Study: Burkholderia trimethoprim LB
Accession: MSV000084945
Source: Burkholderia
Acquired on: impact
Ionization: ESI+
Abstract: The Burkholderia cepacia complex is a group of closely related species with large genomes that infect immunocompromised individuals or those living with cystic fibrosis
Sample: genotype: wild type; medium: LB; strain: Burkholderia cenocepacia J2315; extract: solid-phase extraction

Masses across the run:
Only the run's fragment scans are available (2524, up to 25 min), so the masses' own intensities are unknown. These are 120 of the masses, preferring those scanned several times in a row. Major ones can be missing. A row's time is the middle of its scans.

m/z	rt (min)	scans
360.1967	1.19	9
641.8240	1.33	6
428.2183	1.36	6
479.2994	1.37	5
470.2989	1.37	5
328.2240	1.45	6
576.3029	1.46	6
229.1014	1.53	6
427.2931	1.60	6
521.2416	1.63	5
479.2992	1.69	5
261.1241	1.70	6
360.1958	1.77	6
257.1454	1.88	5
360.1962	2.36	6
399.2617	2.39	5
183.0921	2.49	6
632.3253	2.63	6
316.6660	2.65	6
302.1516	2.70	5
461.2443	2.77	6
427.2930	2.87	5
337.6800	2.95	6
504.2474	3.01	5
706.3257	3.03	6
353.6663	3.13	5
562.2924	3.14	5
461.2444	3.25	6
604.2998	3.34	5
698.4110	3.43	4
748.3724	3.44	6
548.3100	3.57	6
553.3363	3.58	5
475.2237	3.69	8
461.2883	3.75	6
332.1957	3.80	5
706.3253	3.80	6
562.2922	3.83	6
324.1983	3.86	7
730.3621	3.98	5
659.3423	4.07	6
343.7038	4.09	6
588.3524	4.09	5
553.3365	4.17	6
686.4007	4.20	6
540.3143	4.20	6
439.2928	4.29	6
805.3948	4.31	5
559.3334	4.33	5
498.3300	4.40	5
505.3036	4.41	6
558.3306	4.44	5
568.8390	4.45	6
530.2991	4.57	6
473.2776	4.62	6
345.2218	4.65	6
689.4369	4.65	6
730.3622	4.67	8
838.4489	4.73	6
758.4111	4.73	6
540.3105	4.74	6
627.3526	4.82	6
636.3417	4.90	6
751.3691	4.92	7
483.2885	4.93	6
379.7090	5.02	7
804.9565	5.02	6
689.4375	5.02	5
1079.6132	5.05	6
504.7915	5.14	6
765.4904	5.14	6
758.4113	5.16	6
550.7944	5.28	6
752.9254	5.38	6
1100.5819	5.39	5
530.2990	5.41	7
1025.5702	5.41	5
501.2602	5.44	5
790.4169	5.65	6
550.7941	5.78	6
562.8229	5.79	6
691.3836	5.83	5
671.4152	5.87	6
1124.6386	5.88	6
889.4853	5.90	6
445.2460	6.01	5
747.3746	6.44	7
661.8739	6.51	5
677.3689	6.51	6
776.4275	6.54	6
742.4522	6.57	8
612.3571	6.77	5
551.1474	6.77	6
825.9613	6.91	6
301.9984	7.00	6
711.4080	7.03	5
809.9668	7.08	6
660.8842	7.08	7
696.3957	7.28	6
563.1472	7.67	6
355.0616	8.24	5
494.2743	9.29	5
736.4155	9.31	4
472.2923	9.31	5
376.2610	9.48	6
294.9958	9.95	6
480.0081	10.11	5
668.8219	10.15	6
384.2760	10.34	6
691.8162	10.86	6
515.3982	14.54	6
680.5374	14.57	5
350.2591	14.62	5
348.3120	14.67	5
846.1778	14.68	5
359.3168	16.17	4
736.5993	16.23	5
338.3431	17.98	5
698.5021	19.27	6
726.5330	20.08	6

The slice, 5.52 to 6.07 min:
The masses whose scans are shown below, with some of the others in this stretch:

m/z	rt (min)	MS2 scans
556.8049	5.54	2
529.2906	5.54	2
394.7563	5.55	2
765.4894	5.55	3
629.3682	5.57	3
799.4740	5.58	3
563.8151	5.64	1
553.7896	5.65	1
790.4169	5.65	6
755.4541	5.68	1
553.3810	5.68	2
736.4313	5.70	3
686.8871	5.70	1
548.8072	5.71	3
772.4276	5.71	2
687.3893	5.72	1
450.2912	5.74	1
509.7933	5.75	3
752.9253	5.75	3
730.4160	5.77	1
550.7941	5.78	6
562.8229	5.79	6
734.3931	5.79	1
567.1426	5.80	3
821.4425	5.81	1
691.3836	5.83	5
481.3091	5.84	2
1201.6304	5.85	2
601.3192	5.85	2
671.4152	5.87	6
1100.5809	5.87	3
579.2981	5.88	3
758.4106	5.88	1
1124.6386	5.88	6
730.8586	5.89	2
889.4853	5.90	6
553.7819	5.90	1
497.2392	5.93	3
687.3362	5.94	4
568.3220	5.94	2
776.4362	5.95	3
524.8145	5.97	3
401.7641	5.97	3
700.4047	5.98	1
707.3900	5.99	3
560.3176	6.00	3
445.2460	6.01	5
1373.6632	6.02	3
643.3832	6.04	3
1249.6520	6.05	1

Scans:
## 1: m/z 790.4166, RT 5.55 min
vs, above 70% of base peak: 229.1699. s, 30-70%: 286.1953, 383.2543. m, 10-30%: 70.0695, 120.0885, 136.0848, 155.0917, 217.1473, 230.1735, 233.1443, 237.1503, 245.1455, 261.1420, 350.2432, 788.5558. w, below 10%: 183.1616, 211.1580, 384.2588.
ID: Tentatively CCC(C)C(NC(=O)C1CCCN1C(=O)CNC(=O)C1CCCN1C(=O)C(Cc1ccccc1)NC(=O)C1CCCN1C(=O)C(N)Cc1ccc(O)cc1)C(=O)O or a related isomer (C41H55N7O9, [M+H]+). A better scan would help confirm this.
Peaks:
m/z 383.2543 C20H35N2O5+
m/z 229.1699 C15H21N2+
m/z 217.1473 C14H19NO+•
m/z 183.1616 C9H19N4+

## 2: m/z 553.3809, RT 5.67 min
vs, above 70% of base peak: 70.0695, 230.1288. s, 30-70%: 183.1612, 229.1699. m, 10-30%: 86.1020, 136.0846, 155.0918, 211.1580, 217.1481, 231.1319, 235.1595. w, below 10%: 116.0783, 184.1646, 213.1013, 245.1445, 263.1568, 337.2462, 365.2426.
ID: Ion formula probably C28H50N5O6+. The selected precursor is its M+1 isotope peak.

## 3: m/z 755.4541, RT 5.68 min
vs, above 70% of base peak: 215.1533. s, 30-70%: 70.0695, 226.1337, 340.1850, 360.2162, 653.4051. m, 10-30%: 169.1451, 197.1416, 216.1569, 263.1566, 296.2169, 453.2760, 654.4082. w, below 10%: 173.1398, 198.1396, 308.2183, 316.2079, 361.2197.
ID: Ion formula probably C39H60N7O8+. The selected precursor is its M+1 isotope peak.

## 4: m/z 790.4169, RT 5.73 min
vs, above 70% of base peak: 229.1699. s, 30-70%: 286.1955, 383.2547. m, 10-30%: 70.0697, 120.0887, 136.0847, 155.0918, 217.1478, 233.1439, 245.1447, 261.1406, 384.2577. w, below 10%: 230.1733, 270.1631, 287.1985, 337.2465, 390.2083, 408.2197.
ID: Tentatively CCC(C)C(NC(=O)C1CCCN1C(=O)CNC(=O)C1CCCN1C(=O)C(Cc1ccccc1)NC(=O)C1CCCN1C(=O)C(N)Cc1ccc(O)cc1)C(=O)O or a related isomer (C41H55N7O9, [M+H]+). A better scan would help confirm this.
Peaks:
m/z 408.2197 C26H26N5+
m/z 390.2083 C25H28NO3+
m/z 383.2547 C20H35N2O5+
m/z 337.2465 C14H33N4O5+
m/z 229.1699 C15H21N2+

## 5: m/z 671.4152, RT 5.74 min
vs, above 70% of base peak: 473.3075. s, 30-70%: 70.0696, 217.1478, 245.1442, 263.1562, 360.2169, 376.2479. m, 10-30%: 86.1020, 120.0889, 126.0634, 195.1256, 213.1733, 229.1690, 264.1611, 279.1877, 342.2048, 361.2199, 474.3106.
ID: Ion formula C35H55N6O7+; adduct and structure open. A better scan would help confirm this.

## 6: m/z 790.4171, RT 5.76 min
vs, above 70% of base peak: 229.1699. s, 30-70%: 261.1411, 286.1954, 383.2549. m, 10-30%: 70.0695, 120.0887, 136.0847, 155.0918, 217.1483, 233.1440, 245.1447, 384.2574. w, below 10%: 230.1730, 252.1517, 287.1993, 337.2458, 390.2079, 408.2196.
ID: Tentatively CCC(C)C(NC(=O)C1CCCN1C(=O)CNC(=O)C1CCCN1C(=O)C(Cc1ccccc1)NC(=O)C1CCCN1C(=O)C(N)Cc1ccc(O)cc1)C(=O)O or a related isomer (C41H55N7O9, [M+H]+). A better scan would help confirm this.
Peaks:
m/z 408.2196 C26H26N5+
m/z 390.2079 C25H28NO3+
m/z 383.2549 C20H35N2O5+
m/z 337.2458 C14H33N4O5+
m/z 229.1699 C15H21N2+

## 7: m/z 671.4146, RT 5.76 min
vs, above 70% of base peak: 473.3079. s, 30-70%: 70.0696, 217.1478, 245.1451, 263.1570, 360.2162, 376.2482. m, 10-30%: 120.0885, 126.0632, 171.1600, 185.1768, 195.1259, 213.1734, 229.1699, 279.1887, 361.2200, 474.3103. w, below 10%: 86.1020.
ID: Tentatively CC(C)CC(NC(=O)C(Cc1ccccc1)NC(=O)C1CCCN1C(=O)C1CCCN1C(=O)C(NC(=O)C(N)C(C)C)C(C)C)C(=O)O or a related isomer (C35H54N6O7, [M+H]+). A better scan would help confirm this.
Peaks:
m/z 229.1699 C15H21N2+
m/z 195.1259 C11H17NO2+•
m/z 185.1768 C9H21N4+
m/z 171.1600 C8H19N4+
Structure candidates for C35H54N6O7 [M+H]+, most likely first:
CC(C)CC(NC(=O)C(Cc1ccccc1)NC(=O)C1CCCN1C(=O)C1CCCN1C(=O)C(NC(=O)C(N)C(C)C)C(C)C)C(=O)O 38%
CCC(C)C(NC(=O)C(Cc1ccccc1)NC(=O)C1CCCN1C(=O)C1CCCN1C(=O)C(NC(=O)C(N)C(C)C)C(C)C)C(=O)O (in silico) 3%
something else 59%

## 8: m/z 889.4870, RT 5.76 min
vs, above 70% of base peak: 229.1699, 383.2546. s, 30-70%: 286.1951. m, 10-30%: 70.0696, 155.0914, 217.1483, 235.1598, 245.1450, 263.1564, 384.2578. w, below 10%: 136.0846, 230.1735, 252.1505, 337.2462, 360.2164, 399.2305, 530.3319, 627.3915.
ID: C46H65N8O10+; most likely C46H64N8O10 as [M+H]+. No structure assigned. A better scan would help confirm this.
Peaks:
m/z 530.3319 C23H44N7O7+
m/z 399.2305 C24H27N6+
m/z 383.2546 C20H35N2O5+
m/z 252.1505 C16H18N3+
m/z 229.1699 C15H21N2+
Structure candidates for C46H64N8O10 [M+H]+, most likely first:
CCC(C)C(NC(=O)C1CCCN1C(=O)CNC(=O)C1CCCN1C(=O)C(Cc1ccccc1)NC(=O)C1CCCN1C(=O)C(Cc1ccc(O)cc1)NC(=O)C(N)C(C)C)C(=O)O 24%
something else 76%

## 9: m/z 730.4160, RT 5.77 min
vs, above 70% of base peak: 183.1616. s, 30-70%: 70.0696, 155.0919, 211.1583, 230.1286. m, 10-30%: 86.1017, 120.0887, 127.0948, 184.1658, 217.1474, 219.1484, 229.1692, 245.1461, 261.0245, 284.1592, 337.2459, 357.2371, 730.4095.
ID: C36H56N7O9+; most likely C36H55N7O9 as [M+H]+. No structure assigned. Likely class: Polypeptides. A better scan would help confirm this.
Peaks:
m/z 730.4095 C36H56N7O9+ (precursor)
m/z 357.2371 C16H31N5O4+•
m/z 337.2459 C14H33N4O5+
m/z 261.0245 C9H9O9+
m/z 230.1286 C13H16N3O+
m/z 219.1484 C11H17N5+•
m/z 217.1474 C14H19NO+•
m/z 183.1616 C9H19N4+

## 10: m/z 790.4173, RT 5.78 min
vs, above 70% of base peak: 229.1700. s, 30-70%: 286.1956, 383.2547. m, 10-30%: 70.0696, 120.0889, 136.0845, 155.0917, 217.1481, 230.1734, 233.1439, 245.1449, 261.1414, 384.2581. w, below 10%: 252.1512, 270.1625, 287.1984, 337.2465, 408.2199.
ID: Tentatively CCC(C)C(NC(=O)C1CCCN1C(=O)CNC(=O)C1CCCN1C(=O)C(Cc1ccccc1)NC(=O)C1CCCN1C(=O)C(N)Cc1ccc(O)cc1)C(=O)O or a related isomer (C41H55N7O9, [M+H]+). A better scan would help confirm this.
Peaks:
m/z 408.2199 C26H26N5+
m/z 383.2547 C20H35N2O5+
m/z 229.1700 C15H21N2+

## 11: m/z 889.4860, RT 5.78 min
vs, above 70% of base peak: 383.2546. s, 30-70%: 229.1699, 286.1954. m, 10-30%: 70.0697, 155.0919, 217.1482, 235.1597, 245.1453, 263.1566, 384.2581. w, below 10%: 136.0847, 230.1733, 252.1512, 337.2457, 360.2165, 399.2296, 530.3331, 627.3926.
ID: Tentatively CCC(C)C(NC(=O)C1CCCN1C(=O)CNC(=O)C1CCCN1C(=O)C(Cc1ccccc1)NC(=O)C1CCCN1C(=O)C(Cc1ccc(O)cc1)NC(=O)C(N)C(C)C)C(=O)O or a related isomer (C46H64N8O10, [M+H]+). A better scan would help confirm this.
Peaks:
m/z 530.3331 C27H48NO9+
m/z 383.2546 C20H35N2O5+
m/z 337.2457 C14H33N4O5+
m/z 229.1699 C15H21N2+
Structure candidates for C46H64N8O10 [M+H]+, most likely first:
CCC(C)C(NC(=O)C1CCCN1C(=O)CNC(=O)C1CCCN1C(=O)C(Cc1ccccc1)NC(=O)C1CCCN1C(=O)C(Cc1ccc(O)cc1)NC(=O)C(N)C(C)C)C(=O)O 34%
something else 66%

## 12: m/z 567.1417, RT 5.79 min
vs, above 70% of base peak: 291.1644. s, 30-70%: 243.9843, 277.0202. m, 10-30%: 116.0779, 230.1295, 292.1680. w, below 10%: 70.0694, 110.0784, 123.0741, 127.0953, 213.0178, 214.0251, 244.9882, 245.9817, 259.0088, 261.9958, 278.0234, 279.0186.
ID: Best formula C21H20F2N8O9 as [M+H]+; not identified further.
Peaks:
m/z 259.0088 C9H7O9+
m/z 230.1295 C13H16N3O+
m/z 123.0741 C4H9F2N2+
m/z 110.0784 C4H10F2N+

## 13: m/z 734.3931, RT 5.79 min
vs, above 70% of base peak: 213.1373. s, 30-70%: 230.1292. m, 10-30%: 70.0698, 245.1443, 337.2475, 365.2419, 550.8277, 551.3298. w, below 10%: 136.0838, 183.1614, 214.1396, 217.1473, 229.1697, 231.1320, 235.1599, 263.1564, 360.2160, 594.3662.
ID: Ion formula probably C43H52N5O6+.
Peaks:
m/z 551.3298 C36H43N2O3+
m/z 230.1292 C13H16N3O+
m/z 229.1697 C15H21N2+
m/z 183.1614 C9H19N4+

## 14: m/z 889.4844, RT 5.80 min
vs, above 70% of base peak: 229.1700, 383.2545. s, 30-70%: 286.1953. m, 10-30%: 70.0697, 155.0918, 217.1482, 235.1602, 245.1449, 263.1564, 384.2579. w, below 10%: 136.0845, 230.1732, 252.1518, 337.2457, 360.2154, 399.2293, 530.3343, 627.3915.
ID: Tentatively CCC(C)C(NC(=O)C1CCCN1C(=O)CNC(=O)C1CCCN1C(=O)C(Cc1ccccc1)NC(=O)C1CCCN1C(=O)C(Cc1ccc(O)cc1)NC(=O)C(N)C(C)C)C(=O)O or a related isomer (C46H64N8O10, [M+H]+). A better scan would help confirm this.
Peaks:
m/z 383.2545 C20H35N2O5+
m/z 360.2154 C17H26N7O2+
m/z 337.2457 C14H33N4O5+
m/z 229.1700 C15H21N2+
Structure candidates for C46H64N8O10 [M+H]+, most likely first:
CCC(C)C(NC(=O)C1CCCN1C(=O)CNC(=O)C1CCCN1C(=O)C(Cc1ccccc1)NC(=O)C1CCCN1C(=O)C(Cc1ccc(O)cc1)NC(=O)C(N)C(C)C)C(=O)O 34%
something else 66%

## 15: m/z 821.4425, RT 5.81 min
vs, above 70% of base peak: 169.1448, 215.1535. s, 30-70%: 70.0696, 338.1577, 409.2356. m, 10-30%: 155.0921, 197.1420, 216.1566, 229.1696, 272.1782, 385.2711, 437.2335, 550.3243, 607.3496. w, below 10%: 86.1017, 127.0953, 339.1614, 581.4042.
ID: C38H61N8O12+; most likely C38H60N8O12 as [M+H]+. No structure assigned. A better scan would help confirm this.
Peaks:
m/z 272.1782 C18H24O2+•
m/z 169.1448 C8H17N4+
Structure candidates for C38H60N8O12 [M+H]+, most likely first:
CC(C)CC(NC(=O)C(NC(=O)C1CCCN1C(=O)C(CCC(=O)O)NC(=O)C1CCC(=O)N1)C(C)C)C(=O)NCC(=O)N1CCCC1C(=O)NC(C(=O)O)C(C)C (in silico) 16%
something else 84%

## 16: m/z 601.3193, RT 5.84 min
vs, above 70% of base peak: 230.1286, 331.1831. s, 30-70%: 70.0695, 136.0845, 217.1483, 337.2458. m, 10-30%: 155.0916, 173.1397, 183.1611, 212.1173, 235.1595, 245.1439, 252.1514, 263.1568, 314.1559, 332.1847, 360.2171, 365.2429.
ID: Small ions: 173.1397 C7H17N4O+. Formula: undetermined. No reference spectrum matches.

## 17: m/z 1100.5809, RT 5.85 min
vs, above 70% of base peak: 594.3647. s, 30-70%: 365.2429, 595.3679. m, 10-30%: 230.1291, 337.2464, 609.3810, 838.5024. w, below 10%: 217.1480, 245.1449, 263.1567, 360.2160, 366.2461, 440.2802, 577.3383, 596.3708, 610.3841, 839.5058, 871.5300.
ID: Ion formula C55H78N11O13+; adduct and structure open. A better scan would help confirm this.

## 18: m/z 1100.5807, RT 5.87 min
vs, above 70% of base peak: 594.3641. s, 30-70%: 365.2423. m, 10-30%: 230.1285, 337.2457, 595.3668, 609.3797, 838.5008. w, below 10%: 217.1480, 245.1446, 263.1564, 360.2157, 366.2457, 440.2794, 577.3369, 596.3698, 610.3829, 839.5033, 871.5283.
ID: Ion formula C55H78N11O13+; adduct and structure open. A better scan would help confirm this.

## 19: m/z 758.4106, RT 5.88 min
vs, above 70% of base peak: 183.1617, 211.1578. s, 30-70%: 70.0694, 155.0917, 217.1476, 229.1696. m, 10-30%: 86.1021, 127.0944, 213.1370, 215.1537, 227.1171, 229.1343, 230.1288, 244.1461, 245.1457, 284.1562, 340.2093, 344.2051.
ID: C37H56N7O10+; most likely C37H55N7O10 as [M+H]+. No structure assigned. Likely class: Carboxylic acids and derivatives. A better scan would help confirm this.
Peaks:
m/z 344.2051 C13H26N7O4+
m/z 284.1562 C22H20+•
m/z 244.1461 C14H18N3O+
m/z 230.1288 C13H16N3O+
m/z 229.1343 C14H17N2O+
m/z 227.1171 C12H13N5+•
m/z 217.1476 C14H19NO+•
m/z 183.1617 C9H19N4+
Structure candidates for C37H55N7O10 [M+H]+, most likely first:
CC(NC(=O)C(N)C(C)C)C(=O)N1CCCC1C(=O)NC(Cc1ccccc1)C(=O)N1CCCC1C(=O)NC(CCC(=O)O)C(=O)NC(C(=O)O)C(C)C (in silico) 18%
something else 82%

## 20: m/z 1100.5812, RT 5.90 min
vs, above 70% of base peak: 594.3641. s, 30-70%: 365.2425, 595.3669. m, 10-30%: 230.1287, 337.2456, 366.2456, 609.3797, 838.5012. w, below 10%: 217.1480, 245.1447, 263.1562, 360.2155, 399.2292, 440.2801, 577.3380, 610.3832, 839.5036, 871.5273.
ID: Ion formula C55H78N11O13+; adduct and structure open. A better scan would help confirm this.

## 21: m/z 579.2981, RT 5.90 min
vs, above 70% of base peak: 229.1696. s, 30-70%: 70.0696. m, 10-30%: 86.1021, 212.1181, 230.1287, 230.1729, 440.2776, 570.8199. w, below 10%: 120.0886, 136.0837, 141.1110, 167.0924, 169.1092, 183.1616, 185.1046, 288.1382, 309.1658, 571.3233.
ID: Small ions: 169.1092 C7H13N4O+, 167.0924 C6H15O5+. Formula: undetermined. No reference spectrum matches.

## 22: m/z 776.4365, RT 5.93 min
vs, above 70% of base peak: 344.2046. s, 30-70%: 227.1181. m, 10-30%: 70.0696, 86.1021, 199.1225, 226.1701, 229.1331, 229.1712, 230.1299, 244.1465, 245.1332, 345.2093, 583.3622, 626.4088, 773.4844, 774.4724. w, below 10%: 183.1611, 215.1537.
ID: Ion formula probably C39H59N7NaO8+. This ion alone may not settle the call.
Peaks:
m/z 244.1465 C16H20O2+•
m/z 230.1299 C13H16N3O+
m/z 229.1712 C15H21N2+
m/z 229.1331 C12H15N5+•
m/z 227.1181 C14H15N2O+
m/z 183.1611 C9H19N4+

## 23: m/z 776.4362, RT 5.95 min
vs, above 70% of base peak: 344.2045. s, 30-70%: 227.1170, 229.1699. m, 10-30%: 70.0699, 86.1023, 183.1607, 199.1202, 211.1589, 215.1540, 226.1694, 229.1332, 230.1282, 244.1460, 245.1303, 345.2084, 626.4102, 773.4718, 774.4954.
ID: Ion formula probably C39H59N7NaO8+. This ion alone may not settle the call.
Peaks:
m/z 244.1460 C14H18N3O+
m/z 229.1699 C15H21N2+
m/z 215.1540 C14H19N2+
m/z 183.1607 C9H19N4+

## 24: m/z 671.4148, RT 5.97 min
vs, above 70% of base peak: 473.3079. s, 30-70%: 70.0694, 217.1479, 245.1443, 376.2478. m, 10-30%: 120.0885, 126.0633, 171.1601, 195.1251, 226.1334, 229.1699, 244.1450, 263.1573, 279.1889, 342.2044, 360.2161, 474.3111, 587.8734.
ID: Tentatively CC(C)CC(NC(=O)C(Cc1ccccc1)NC(=O)C1CCCN1C(=O)C1CCCN1C(=O)C(NC(=O)C(N)C(C)C)C(C)C)C(=O)O or a related isomer (C35H54N6O7, [M+H]+). Likely class: Polypeptides. A better scan would help confirm this.
Peaks:
m/z 342.2044 C18H30O6+•
m/z 244.1450 C14H18N3O+
m/z 229.1699 C15H21N2+
m/z 195.1251 C9H15N4O+
m/z 171.1601 C8H19N4+

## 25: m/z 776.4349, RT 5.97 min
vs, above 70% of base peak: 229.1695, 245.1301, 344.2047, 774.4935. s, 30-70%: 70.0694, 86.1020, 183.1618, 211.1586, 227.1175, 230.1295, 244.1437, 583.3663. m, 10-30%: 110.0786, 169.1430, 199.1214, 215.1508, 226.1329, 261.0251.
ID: C39H59N7NaO8+; most likely C39H59N7O8 as [M+Na]+. No structure assigned. This ion alone may not settle the call.
Peaks:
m/z 230.1295 C13H16N3O+
m/z 227.1175 C12H13N5+•
m/z 226.1329 C12H17N3Na+
m/z 215.1508 C9H19N4O2+
m/z 199.1214 C11H16N2Na+
m/z 183.1618 C9H19N4+
m/z 169.1430 C6H18N4Na+

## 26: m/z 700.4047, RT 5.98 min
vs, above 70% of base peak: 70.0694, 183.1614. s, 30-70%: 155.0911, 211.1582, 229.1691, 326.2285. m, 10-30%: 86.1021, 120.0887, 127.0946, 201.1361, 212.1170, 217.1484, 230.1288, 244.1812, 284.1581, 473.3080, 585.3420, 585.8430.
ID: Ion formula probably C35H54N7O8+. A better scan would help confirm this.
Peaks:
m/z 585.3420 C30H45N6O6+
m/z 284.1581 C8H22N5O6+
m/z 244.1812 C15H22N3+
m/z 230.1288 C13H16N3O+
m/z 212.1170 C10H16N2O3+•
m/z 201.1361 C8H17N4O2+
m/z 183.1614 C9H19N4+

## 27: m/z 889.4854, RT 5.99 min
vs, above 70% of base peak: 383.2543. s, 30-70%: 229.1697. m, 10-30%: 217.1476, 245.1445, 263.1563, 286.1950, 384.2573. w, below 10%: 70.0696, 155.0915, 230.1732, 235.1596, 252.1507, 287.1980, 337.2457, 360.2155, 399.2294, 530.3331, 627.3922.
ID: Tentatively CCC(C)C(NC(=O)C1CCCN1C(=O)CNC(=O)C1CCCN1C(=O)C(Cc1ccccc1)NC(=O)C1CCCN1C(=O)C(Cc1ccc(O)cc1)NC(=O)C(N)C(C)C)C(=O)O or a related isomer (C46H64N8O10, [M+H]+). A better scan would help confirm this.
Peaks:
m/z 530.3331 C27H48NO9+
m/z 383.2543 C20H35N2O5+
m/z 360.2155 C17H26N7O2+
m/z 337.2457 C14H33N4O5+
m/z 229.1697 C15H21N2+
m/z 217.1476 C14H19NO+•
Structure candidates for C46H64N8O10 [M+H]+, most likely first:
CCC(C)C(NC(=O)C1CCCN1C(=O)CNC(=O)C1CCCN1C(=O)C(Cc1ccccc1)NC(=O)C1CCCN1C(=O)C(Cc1ccc(O)cc1)NC(=O)C(N)C(C)C)C(=O)O 34%
something else 66%

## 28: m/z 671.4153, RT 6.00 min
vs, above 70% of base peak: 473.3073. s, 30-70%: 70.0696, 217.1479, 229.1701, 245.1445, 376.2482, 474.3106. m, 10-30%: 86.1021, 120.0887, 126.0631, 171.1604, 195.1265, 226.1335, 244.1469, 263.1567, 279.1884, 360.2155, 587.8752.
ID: Ion formula probably C35H55N6O7+. A better scan would help confirm this.

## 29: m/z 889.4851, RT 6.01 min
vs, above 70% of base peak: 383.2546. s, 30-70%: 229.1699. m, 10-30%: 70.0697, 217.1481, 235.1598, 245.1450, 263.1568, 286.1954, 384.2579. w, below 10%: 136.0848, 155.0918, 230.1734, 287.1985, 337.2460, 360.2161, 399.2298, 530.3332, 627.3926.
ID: Tentatively CCC(C)C(NC(=O)C1CCCN1C(=O)CNC(=O)C1CCCN1C(=O)C(Cc1ccccc1)NC(=O)C1CCCN1C(=O)C(Cc1ccc(O)cc1)NC(=O)C(N)C(C)C)C(=O)O or a related isomer (C46H64N8O10, [M+H]+). A better scan would help confirm this.
Peaks:
m/z 530.3332 C27H48NO9+
m/z 383.2546 C20H35N2O5+
m/z 360.2161 C17H26N7O2+
m/z 229.1699 C15H21N2+
Structure candidates for C46H64N8O10 [M+H]+, most likely first:
CCC(C)C(NC(=O)C1CCCN1C(=O)CNC(=O)C1CCCN1C(=O)C(Cc1ccccc1)NC(=O)C1CCCN1C(=O)C(Cc1ccc(O)cc1)NC(=O)C(N)C(C)C)C(=O)O 34%
something else 66%

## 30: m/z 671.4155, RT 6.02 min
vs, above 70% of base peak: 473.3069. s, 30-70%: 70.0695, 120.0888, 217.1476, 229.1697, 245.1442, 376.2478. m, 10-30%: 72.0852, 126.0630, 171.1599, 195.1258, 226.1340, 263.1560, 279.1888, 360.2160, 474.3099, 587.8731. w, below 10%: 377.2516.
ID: C35H55N6O7+; most likely C35H54N6O7 as [M+H]+. No structure assigned. A better scan would help confirm this.
Peaks:
m/z 263.1560 C18H19N2+
m/z 229.1697 C15H21N2+
m/z 226.1340 C14H16N3+
m/z 217.1476 C14H19NO+•
m/z 195.1258 C11H17NO2+•
m/z 171.1599 C8H19N4+
Structure candidates for C35H54N6O7 [M+H]+, most likely first:
CC(C)CC(NC(=O)C(Cc1ccccc1)NC(=O)C1CCCN1C(=O)C1CCCN1C(=O)C(NC(=O)C(N)C(C)C)C(C)C)C(=O)O 41%
CCC(C)C(NC(=O)C(Cc1ccccc1)NC(=O)C1CCCN1C(=O)C1CCCN1C(=O)C(NC(=O)C(N)C(C)C)C(C)C)C(=O)O (in silico) 4%
something else 55%

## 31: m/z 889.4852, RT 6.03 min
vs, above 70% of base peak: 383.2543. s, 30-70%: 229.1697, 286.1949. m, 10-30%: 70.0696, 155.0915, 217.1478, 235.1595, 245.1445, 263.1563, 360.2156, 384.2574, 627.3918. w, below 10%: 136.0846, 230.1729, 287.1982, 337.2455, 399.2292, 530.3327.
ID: Tentatively CCC(C)C(NC(=O)C1CCCN1C(=O)CNC(=O)C1CCCN1C(=O)C(Cc1ccccc1)NC(=O)C1CCCN1C(=O)C(Cc1ccc(O)cc1)NC(=O)C(N)C(C)C)C(=O)O or a related isomer (C46H64N8O10, [M+H]+). A better scan would help confirm this.
Peaks:
m/z 383.2543 C20H35N2O5+
m/z 360.2156 C17H26N7O2+
m/z 337.2455 C14H33N4O5+
m/z 229.1697 C15H21N2+
Structure candidates for C46H64N8O10 [M+H]+, most likely first:
CCC(C)C(NC(=O)C1CCCN1C(=O)CNC(=O)C1CCCN1C(=O)C(Cc1ccccc1)NC(=O)C1CCCN1C(=O)C(Cc1ccc(O)cc1)NC(=O)C(N)C(C)C)C(=O)O 34%
something else 66%

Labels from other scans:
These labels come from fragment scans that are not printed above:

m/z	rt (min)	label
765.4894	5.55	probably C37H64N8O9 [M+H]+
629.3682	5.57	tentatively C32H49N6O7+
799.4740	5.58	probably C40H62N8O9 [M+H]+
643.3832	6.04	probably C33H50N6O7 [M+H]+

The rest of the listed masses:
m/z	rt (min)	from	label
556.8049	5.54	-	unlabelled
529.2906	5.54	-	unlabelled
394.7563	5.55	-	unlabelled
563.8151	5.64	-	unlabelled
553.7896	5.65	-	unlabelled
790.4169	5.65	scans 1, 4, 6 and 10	tentatively CCC(C)C(NC(=O)C1CCCN1C(=O)CNC(=O)C1CCCN1C(=O)C(Cc1ccccc1)NC(=O)C1CCCN1C(=O)C(N)Cc1ccc(O)cc1)C(=O)O or an isomer, C41H55N7O9 [M+H]+
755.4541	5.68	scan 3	perhaps an isotope peak of C39H60N7O8+
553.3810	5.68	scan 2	perhaps an isotope peak of C28H50N5O6+
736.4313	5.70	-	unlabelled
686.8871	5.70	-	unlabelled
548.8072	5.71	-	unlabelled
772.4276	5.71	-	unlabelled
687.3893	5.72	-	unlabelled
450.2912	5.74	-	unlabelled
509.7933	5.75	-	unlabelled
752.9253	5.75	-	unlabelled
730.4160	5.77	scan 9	probably C36H55N7O9 [M+H]+
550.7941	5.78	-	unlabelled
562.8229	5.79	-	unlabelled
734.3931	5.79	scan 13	tentatively C43H52N5O6+
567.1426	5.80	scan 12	probably C21H20F2N8O9 [M+H]+
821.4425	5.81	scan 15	probably C38H60N8O12 [M+H]+
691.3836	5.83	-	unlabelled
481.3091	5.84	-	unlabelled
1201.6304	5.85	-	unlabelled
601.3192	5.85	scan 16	unlabelled
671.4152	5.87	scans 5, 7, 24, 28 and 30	tentatively CC(C)CC(NC(=O)C(Cc1ccccc1)NC(=O)C1CCCN1C(=O)C1CCCN1C(=O)C(NC(=O)C(N)C(C)C)C(C)C)C(=O)O or an isomer, C35H54N6O7 [M+H]+
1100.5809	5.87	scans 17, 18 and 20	probably C55H78N11O13+
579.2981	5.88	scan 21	unlabelled
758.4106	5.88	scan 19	probably C37H55N7O10 [M+H]+
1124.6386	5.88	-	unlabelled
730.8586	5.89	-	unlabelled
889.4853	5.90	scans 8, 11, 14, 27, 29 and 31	tentatively CCC(C)C(NC(=O)C1CCCN1C(=O)CNC(=O)C1CCCN1C(=O)C(Cc1ccccc1)NC(=O)C1CCCN1C(=O)C(Cc1ccc(O)cc1)NC(=O)C(N)C(C)C)C(=O)O or an isomer, C46H64N8O10 [M+H]+
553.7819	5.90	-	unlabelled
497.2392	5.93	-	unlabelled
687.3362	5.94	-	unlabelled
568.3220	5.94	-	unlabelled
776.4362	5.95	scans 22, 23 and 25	probably C39H59N7O8 [M+Na]+
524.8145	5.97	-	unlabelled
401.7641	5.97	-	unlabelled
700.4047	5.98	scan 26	tentatively C35H54N7O8+
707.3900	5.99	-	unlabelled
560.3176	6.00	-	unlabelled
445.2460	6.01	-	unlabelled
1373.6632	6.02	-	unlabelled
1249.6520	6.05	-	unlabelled